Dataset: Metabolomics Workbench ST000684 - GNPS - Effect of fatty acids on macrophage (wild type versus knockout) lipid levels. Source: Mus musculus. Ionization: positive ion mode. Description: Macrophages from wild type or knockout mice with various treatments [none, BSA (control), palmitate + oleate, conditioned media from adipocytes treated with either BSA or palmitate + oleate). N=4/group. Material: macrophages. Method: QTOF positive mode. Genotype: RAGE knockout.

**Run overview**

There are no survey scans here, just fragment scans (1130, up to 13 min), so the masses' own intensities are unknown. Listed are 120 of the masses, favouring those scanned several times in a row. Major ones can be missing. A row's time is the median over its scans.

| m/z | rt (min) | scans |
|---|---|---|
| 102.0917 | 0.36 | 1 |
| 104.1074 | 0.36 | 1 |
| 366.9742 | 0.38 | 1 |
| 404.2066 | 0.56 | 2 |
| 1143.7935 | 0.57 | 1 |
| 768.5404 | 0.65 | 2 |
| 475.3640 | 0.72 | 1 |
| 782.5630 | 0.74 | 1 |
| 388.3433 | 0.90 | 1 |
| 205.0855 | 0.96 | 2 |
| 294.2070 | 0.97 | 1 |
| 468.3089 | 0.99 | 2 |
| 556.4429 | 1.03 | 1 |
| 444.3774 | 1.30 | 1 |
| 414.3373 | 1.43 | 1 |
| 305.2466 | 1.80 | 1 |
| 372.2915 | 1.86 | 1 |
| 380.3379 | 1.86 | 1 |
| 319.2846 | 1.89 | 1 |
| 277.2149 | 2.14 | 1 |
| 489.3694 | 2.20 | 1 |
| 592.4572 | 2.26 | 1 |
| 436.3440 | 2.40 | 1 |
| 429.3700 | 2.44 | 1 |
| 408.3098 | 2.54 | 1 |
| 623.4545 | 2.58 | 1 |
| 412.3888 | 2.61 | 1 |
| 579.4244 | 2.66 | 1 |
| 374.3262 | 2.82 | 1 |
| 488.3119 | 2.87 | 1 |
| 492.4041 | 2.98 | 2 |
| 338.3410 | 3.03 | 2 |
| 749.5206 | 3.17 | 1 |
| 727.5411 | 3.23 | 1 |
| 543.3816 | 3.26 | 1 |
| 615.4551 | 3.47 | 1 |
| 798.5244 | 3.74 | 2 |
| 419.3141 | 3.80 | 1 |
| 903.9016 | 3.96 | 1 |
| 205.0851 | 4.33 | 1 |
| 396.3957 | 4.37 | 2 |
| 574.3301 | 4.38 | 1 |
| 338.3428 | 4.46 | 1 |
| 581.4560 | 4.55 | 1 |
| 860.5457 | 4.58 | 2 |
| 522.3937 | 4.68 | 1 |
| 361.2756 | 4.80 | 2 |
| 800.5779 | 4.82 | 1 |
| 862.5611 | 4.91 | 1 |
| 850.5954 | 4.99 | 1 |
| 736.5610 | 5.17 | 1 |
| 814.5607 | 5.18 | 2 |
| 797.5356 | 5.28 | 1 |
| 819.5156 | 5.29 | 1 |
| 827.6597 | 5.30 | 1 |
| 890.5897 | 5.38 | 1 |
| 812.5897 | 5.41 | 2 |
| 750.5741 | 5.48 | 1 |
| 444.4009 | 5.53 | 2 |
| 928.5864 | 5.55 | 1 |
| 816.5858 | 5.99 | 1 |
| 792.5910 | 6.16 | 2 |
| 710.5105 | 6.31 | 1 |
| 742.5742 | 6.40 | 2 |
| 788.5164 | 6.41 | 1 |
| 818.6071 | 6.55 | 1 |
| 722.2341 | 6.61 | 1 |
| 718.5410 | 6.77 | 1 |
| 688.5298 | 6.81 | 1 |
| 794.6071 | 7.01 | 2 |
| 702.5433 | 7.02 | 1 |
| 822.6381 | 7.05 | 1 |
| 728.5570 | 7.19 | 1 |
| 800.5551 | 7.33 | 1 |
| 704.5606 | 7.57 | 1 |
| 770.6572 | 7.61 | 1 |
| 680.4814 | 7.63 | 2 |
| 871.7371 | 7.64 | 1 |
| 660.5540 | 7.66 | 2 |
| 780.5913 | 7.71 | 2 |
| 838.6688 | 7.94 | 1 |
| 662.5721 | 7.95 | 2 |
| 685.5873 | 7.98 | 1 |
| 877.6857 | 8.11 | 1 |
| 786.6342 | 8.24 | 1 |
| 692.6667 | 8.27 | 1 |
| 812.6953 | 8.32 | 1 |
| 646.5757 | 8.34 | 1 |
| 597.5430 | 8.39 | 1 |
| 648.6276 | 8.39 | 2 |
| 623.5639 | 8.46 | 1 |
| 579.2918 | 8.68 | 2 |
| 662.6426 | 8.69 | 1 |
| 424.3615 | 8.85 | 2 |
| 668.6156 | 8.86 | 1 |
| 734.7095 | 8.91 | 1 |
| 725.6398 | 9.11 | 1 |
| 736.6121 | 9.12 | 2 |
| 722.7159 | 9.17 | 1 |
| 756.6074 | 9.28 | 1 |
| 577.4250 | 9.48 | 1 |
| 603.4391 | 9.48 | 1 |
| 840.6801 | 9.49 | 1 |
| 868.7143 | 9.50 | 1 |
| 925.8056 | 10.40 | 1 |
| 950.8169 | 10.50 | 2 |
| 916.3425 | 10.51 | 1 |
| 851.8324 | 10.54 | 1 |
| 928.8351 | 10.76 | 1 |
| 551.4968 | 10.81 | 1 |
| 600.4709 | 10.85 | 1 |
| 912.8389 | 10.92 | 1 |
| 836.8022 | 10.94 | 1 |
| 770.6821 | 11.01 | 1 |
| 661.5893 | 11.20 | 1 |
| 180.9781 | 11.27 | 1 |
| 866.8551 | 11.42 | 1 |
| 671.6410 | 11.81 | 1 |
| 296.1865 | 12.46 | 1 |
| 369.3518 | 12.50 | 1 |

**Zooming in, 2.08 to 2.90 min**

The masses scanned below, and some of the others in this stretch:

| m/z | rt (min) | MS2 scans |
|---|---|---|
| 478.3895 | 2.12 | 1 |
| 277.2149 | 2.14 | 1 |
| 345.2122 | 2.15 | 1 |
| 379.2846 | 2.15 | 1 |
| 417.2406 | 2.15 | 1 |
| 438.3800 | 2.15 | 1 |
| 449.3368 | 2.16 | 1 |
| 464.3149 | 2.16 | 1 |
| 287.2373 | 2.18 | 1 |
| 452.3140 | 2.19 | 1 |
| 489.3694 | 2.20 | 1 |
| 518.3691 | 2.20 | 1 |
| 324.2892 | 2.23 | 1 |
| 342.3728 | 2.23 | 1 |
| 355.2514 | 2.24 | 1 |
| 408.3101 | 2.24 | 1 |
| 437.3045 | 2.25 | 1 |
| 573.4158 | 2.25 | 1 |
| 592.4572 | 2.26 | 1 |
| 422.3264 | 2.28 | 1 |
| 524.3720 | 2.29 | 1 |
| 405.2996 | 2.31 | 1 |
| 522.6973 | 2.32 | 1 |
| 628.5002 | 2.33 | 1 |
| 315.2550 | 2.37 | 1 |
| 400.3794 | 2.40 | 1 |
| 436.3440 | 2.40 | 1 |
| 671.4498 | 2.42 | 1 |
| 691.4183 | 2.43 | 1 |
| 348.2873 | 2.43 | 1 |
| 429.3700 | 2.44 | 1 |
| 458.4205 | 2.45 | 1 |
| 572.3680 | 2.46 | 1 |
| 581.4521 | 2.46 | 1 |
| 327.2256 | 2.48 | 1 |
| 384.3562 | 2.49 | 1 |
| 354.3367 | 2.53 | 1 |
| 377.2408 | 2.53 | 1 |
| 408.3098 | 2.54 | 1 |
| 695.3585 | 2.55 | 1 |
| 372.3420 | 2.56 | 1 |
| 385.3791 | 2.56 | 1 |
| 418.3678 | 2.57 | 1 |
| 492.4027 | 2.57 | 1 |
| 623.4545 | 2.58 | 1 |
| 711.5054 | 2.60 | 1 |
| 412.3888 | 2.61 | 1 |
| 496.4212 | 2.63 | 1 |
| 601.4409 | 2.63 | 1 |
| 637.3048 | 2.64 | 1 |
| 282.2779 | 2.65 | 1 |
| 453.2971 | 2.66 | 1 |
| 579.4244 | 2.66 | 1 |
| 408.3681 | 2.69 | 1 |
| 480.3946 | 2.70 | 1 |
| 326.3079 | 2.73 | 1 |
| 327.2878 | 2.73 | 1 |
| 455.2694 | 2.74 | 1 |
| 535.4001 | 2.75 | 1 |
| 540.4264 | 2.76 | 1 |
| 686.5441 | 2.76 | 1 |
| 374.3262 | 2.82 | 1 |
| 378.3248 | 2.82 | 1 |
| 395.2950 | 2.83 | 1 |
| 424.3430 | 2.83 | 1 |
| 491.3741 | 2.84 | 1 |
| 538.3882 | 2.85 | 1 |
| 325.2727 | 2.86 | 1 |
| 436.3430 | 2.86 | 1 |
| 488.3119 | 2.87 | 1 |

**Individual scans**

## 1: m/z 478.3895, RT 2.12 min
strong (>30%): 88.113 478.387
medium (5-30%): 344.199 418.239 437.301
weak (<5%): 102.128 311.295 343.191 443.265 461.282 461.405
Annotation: Ion formula probably C29H52NO4+. This scan alone may not settle the call. Confidence 0.86.
Peak assignments: m/z 88.113 C5H14N+ | m/z 311.295 C20H39O2+ (C9H13NO2 lost) | m/z 478.387 C29H52NO4+ precursor

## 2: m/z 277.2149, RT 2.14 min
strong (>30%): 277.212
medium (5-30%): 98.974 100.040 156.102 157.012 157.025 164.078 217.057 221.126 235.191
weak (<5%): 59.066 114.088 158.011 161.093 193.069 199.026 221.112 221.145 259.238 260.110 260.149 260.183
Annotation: Composition C16H30NaO2+; not identified further. Another ion of the same compound would help confirm this.

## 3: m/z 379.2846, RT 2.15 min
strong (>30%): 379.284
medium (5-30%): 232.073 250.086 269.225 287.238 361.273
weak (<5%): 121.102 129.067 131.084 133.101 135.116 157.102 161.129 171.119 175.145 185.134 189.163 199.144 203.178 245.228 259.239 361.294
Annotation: Tentatively the lipid MG 20:4 (C23H38O4, [M+H]+). Confidence 0.62.
Peak assignments: m/z 121.102 C9H13+ | m/z 131.084 C10H11+ | m/z 133.101 C10H13+ | m/z 135.116 C10H15+ | m/z 157.102 C12H13+ | m/z 189.163 C14H21+ (C9H18O4 lost) | m/z 245.228 C18H29+ (C5H10O4 lost) | m/z 269.225 C20H29+ | m/z 287.238 C20H31O+ (C3H8O3 lost) | m/z 361.273 C23H37O3+ (H2O lost) | m/z 379.284 C23H39O4+ precursor

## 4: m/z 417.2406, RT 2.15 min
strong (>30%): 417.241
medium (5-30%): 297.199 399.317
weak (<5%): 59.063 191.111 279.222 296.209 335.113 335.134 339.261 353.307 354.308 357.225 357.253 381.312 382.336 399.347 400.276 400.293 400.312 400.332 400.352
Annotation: Appears at about the same time as scan 3, and together they fit one molecule, C23H38O4, as [M+H]+ there and [M+K]+ here. Going by this scan only: Unknown.

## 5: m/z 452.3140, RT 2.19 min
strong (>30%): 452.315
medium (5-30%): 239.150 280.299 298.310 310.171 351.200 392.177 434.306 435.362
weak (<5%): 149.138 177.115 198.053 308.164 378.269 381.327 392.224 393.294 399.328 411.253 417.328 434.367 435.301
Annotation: Ion formula probably C22H47NO6P+. This scan alone may not settle the call.

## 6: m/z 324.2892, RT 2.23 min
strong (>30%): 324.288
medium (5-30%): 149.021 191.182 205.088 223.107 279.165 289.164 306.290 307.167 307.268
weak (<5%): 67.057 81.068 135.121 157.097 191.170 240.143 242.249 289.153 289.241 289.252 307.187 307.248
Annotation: Ion formula probably C20H38NO2+.

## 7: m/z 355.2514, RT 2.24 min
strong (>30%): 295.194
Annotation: Tentative formulas, best first: C19H36N2O2P+ 0.29.

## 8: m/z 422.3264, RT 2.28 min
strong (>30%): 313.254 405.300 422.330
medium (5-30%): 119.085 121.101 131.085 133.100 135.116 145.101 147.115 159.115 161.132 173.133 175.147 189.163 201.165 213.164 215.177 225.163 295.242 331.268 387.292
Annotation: Composition C25H44NO4+; not identified further. Confidence 1.00. Likely class: Glycerolipids.
Peak assignments: m/z 119.085 C9H11+ | m/z 121.101 C9H13+ | m/z 131.085 C10H11+ | m/z 133.100 C10H13+ | m/z 135.116 C10H15+ | m/z 145.101 C11H13+ | m/z 161.132 C12H17+ | m/z 173.133 C13H17+ | m/z 175.147 C13H19+ | m/z 189.163 C14H21+ | m/z 201.165 C15H21+ | m/z 213.164 C16H21+ | m/z 225.163 C17H21+ | m/z 295.242 C22H31+ | m/z 313.254 C22H33O+ | m/z 387.292 C25H39O3+ (H2O + NH3 lost) | m/z 405.300 C25H41O4+ (NH3 lost) | m/z 422.330 C25H44NO4+ precursor

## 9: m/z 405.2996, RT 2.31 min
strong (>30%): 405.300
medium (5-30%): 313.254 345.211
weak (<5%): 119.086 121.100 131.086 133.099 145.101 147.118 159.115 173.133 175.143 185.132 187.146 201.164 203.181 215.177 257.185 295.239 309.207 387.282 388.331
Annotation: Composition C25H41O4+; not identified further. Another ion of the same compound would help confirm this.

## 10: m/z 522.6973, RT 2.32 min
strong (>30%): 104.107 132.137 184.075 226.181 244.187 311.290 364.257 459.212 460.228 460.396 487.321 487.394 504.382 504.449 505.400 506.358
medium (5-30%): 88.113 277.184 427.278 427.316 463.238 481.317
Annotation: Small ions: 104.107 C5H14NO+, 88.113 C5H14N+.

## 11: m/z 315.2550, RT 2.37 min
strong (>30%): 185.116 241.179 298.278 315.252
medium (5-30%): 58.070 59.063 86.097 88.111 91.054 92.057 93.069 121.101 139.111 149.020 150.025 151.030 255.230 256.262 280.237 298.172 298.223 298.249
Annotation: Small ions: 88.111 C5H14N+, 86.097 C5H12N+.

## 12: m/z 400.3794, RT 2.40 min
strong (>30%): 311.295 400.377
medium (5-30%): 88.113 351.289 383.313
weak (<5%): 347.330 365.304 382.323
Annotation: Ion formula probably C24H50NO3+. Confidence 0.75.
Chance of each structure: 2-hydroxyethyl-dimethyl-(2-octadecanoyloxyethyl)azanium, CCCCCCCCCCCCCCCCCC(=O)OCC[N+](C)(C)CCO as [M]+, p=0.10 | 23-oxotetracosanoic acid, CC(=O)CCCCCCCCCCCCCCCCCCCCCC(=O)O as [M+NH4]+, p=0.04 | not listed, p=0.86
Peak assignments: m/z 88.113 C5H14N+ | m/z 311.295 C20H39O2+ (C4H11NO lost) | m/z 347.330 C24H43O+ (2 H2O + NH3 lost) | m/z 400.377 C24H50NO3+ precursor

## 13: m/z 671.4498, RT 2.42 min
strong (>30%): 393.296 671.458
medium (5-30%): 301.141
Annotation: Ion formula probably C38H64NaO8+. Confidence 0.69.
Peak assignments: m/z 301.141 C16H22NaO4+ | m/z 393.296 C22H42NaO4+

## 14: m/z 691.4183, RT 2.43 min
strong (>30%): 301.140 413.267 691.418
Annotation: Ion formula probably C40H60NaO8+. Confidence 0.84.
Peak assignments: m/z 301.140 C16H22NaO4+ | m/z 691.418 C40H60NaO8+ precursor

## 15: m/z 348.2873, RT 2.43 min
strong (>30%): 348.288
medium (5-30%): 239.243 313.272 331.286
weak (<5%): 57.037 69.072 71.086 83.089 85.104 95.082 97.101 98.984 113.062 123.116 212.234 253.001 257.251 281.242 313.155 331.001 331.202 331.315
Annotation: Tentatively the lipid NAE 18:1 (C20H39NO2, [M+Na]+). Another ion of the same compound would help confirm this. Confidence 0.52.
Peak assignments: m/z 97.101 C7H13+ | m/z 123.116 C9H15+ | m/z 348.288 C20H39NNaO2+ precursor

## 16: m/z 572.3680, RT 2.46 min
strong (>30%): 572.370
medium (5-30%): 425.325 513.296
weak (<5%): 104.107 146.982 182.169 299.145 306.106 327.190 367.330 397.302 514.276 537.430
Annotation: Tentatively the lipid LPC 20:1 (C28H56NO7P, [M+Na]+). Another ion of the same compound would help confirm this. Confidence 0.65.
Peak assignments: m/z 104.107 C5H14NO+ | m/z 513.296 C25H47NaO7P+ (C3H9N lost) | m/z 572.370 C28H56NNaO7P+ precursor

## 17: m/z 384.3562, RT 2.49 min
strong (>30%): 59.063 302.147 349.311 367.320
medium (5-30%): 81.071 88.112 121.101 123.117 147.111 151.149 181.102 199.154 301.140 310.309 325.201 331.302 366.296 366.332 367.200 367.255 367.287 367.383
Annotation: Ion formula probably C22H46N3O2+. This scan alone may not settle the call.

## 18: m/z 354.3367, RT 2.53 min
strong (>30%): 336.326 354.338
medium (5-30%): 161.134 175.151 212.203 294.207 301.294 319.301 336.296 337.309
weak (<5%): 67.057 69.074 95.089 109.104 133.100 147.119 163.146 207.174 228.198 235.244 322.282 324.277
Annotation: Composition C22H44NO2+; not identified further.

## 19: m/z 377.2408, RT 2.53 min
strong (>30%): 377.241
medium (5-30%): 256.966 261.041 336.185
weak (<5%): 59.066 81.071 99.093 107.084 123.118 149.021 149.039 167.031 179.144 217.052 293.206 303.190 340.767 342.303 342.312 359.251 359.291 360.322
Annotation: Small ions: 123.118 C9H15+, 81.071 C6H9+.

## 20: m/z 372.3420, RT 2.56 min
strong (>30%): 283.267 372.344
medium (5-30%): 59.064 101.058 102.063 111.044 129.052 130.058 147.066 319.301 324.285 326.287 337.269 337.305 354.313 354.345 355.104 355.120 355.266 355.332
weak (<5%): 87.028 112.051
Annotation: Neutral losses: H2O + NH3 to 337.305.

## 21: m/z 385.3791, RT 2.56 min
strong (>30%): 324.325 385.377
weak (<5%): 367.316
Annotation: Ion formula probably C23H49N2O2+. Confidence 0.69.
Peak assignments: m/z 324.325 C21H42NO+ (C2H7NO lost) | m/z 385.377 C23H49N2O2+ precursor

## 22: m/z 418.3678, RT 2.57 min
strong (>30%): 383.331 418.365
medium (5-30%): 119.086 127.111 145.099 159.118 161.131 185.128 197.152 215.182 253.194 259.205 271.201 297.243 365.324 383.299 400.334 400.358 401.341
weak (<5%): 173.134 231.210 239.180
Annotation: Likely formula C27H44O2 ([M+NH4]+, ion C27H48NO2+). Confidence 0.77. Likely class: Steroids and steroid derivatives.
Chance of each structure for C27H44O2 [M+NH4]+: 3beta-hydroxy-5-cholesten-26-al, CC(C=O)CCCC(C)C1CCC2C3CC=C4CC(O)CCC4(C)C3CCC12C, p=0.07 | 24-oxocholesterol (LMST01010133), CC(C)C(=O)CCC(C)C1CCC2C3CC=C4CC(O)CCC4(C)C3CCC12C, p=0.04 | CC(C)CC=CC(C)C1CCC2C3CC(O)C4=CC(O)CCC4(C)C3CCC12C, p=0.04 | 22-ketocholesterol, CC(C)CCC(=O)C(C)C1CCC2C3CC=C4CC(O)CCC4(C)C3CCC12C, p=0.04 | not listed, p=0.81
Peak assignments: m/z 119.086 C9H11+ | m/z 127.111 C8H15O+ | m/z 161.131 C12H17+ | m/z 173.134 C13H17+ | m/z 231.210 C17H27+ (C10H21NO2 lost) | m/z 259.205 C18H27O+ (C9H21NO lost) | m/z 383.331 C27H43O+ (H2O + NH3 lost) | m/z 400.358 C27H46NO+ (H2O lost) | m/z 401.341 C27H45O2+ (NH3 lost) | m/z 418.365 C27H48NO2+ precursor

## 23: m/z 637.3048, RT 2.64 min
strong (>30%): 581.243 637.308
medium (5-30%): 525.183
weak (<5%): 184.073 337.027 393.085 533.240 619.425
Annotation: Ion formula probably C33H51O8P2+. Another ion of the same compound would help confirm this. Confidence 0.68.
Peak assignments: m/z 393.085 C15H23O8P2+ | m/z 525.183 C25H35O8P2+ (C8H16 lost) | m/z 581.243 C29H43O8P2+ (C4H8 lost) | m/z 637.308 C33H51O8P2+ precursor

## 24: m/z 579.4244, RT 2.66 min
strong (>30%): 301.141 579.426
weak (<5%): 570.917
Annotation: Tentative formulas, best first: C34H59O7+ 0.33.

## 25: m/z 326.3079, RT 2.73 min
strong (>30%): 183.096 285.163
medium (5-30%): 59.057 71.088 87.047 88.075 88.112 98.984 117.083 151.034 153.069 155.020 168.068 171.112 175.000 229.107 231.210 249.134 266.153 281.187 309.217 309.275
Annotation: Small ions: 88.112 C5H14N+, 88.075 C4H10NO+.

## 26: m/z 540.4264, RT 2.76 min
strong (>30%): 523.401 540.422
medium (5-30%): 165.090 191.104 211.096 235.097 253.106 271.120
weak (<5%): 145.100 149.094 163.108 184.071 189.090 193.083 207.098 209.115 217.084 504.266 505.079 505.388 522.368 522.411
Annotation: Ion formula probably C31H58NO6+. Confidence 0.69.
Peak assignments: m/z 145.100 C11H13+ | m/z 165.090 C10H13O2+ | m/z 189.090 C12H13O2+ | m/z 211.096 C11H15O4+ | m/z 235.097 C13H15O4+ | m/z 253.106 C13H17O5+ | m/z 505.388 C31H53O5+ (H2O + NH3 lost) | m/z 523.401 C31H55O6+ (NH3 lost) | m/z 540.422 C31H58NO6+ precursor

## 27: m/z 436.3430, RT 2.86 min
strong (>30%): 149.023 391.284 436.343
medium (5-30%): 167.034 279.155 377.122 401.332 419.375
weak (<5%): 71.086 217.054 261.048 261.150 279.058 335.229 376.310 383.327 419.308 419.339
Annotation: Likely formula C26H42O4 ([M+NH4]+, ion C26H46NO4+). Confidence 0.85. Likely class: Benzene and substituted derivatives. This scan alone may not settle the call.
Peak assignments: m/z 149.023 C8H5O3+ | m/z 167.034 C8H7O4+ | m/z 391.284 C24H39O4+ (C2H7N lost) | m/z 436.343 C26H46NO4+ precursor

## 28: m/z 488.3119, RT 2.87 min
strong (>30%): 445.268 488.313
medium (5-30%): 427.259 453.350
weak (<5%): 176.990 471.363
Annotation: Tentatively the lipid LPE O-18:1 (C23H48NO6P, [M+Na]+). Confidence 0.70.
Peak assignments: m/z 427.259 C21H41NaO5P+ (C2H7NO lost) | m/z 445.268 C21H43NaO6P+ (C2H5N lost) | m/z 488.313 C23H48NNaO6P+ precursor

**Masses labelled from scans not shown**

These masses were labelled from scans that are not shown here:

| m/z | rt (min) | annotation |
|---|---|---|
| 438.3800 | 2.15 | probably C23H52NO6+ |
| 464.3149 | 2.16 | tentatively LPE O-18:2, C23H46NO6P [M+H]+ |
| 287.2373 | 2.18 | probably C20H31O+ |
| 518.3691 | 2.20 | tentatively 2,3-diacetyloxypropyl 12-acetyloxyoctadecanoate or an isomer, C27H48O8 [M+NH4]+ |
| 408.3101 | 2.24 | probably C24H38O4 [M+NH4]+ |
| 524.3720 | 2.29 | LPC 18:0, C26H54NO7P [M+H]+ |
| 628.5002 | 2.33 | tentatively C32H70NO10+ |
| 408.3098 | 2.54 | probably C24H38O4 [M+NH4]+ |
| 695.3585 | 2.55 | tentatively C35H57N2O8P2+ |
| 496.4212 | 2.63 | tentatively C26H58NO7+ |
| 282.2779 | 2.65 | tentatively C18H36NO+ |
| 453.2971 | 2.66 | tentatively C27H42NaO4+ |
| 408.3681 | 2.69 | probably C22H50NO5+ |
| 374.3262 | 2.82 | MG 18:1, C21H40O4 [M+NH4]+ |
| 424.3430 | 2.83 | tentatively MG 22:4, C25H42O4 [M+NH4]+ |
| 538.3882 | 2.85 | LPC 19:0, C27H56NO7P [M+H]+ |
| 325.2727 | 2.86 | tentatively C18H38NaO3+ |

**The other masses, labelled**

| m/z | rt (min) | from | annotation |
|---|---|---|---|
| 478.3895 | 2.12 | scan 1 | tentatively C29H52NO4+ |
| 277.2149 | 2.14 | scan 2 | probably C16H30NaO2+ |
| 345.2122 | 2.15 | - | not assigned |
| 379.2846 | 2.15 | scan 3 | tentatively MG 20:4, C23H38O4 [M+H]+ |
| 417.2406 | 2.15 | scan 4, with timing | probably [M+K]+ of the molecule that gives 379.2846 (tentatively MG 20:4) |
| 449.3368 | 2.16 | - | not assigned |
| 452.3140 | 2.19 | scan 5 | tentatively C22H47NO6P+ |
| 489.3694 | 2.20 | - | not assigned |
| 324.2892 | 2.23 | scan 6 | tentatively C20H38NO2+ |
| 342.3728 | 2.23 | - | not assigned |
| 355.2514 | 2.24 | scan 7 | not assigned |
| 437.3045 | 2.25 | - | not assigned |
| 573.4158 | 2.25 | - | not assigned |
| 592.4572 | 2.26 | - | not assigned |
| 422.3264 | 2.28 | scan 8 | C25H44NO4+ |
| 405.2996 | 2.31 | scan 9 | probably C25H41O4+ |
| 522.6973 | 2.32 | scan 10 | not assigned |
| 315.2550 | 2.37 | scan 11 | not assigned |
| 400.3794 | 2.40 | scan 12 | tentatively C24H50NO3+ |
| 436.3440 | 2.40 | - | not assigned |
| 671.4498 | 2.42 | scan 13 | tentatively C38H64NaO8+ |
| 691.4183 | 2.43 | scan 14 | tentatively C40H60NaO8+ |
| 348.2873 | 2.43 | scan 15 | tentatively NAE 18:1, C20H39NO2 [M+Na]+ |
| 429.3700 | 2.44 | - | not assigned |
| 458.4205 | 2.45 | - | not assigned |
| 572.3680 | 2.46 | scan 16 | tentatively LPC 20:1, C28H56NO7P [M+Na]+ |
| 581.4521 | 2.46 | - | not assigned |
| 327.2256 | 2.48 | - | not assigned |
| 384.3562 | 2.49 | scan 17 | tentatively C22H46N3O2+ |
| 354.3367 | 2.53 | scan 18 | probably C22H44NO2+ |
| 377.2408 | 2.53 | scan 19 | not assigned |
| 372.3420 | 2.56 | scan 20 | not assigned |
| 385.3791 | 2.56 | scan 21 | tentatively C23H49N2O2+ |
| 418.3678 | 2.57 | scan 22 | probably C27H44O2 [M+NH4]+ |
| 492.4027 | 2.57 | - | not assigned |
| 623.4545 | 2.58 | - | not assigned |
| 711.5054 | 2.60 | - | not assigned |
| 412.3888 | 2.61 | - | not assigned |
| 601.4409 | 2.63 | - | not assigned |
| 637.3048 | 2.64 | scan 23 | tentatively C33H51O8P2+ |
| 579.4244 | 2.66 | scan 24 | not assigned |
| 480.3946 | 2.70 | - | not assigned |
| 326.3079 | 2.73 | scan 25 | not assigned |
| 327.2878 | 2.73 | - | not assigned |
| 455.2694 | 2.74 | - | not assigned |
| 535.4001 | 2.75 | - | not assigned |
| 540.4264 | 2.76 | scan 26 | tentatively C31H58NO6+ |
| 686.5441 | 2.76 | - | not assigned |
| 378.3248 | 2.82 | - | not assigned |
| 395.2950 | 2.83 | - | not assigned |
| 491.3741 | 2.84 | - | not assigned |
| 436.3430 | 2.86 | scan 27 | probably C26H42O4 [M+NH4]+ |
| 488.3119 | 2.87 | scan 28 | tentatively LPE O-18:1, C23H48NO6P [M+Na]+ |

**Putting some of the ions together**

- At 2.15 min, 2 masses probably come from one molecule, tentatively MG 20:4 (C23H38O4): 379.2846 [M+H]+ and 417.2406 [M+K]+.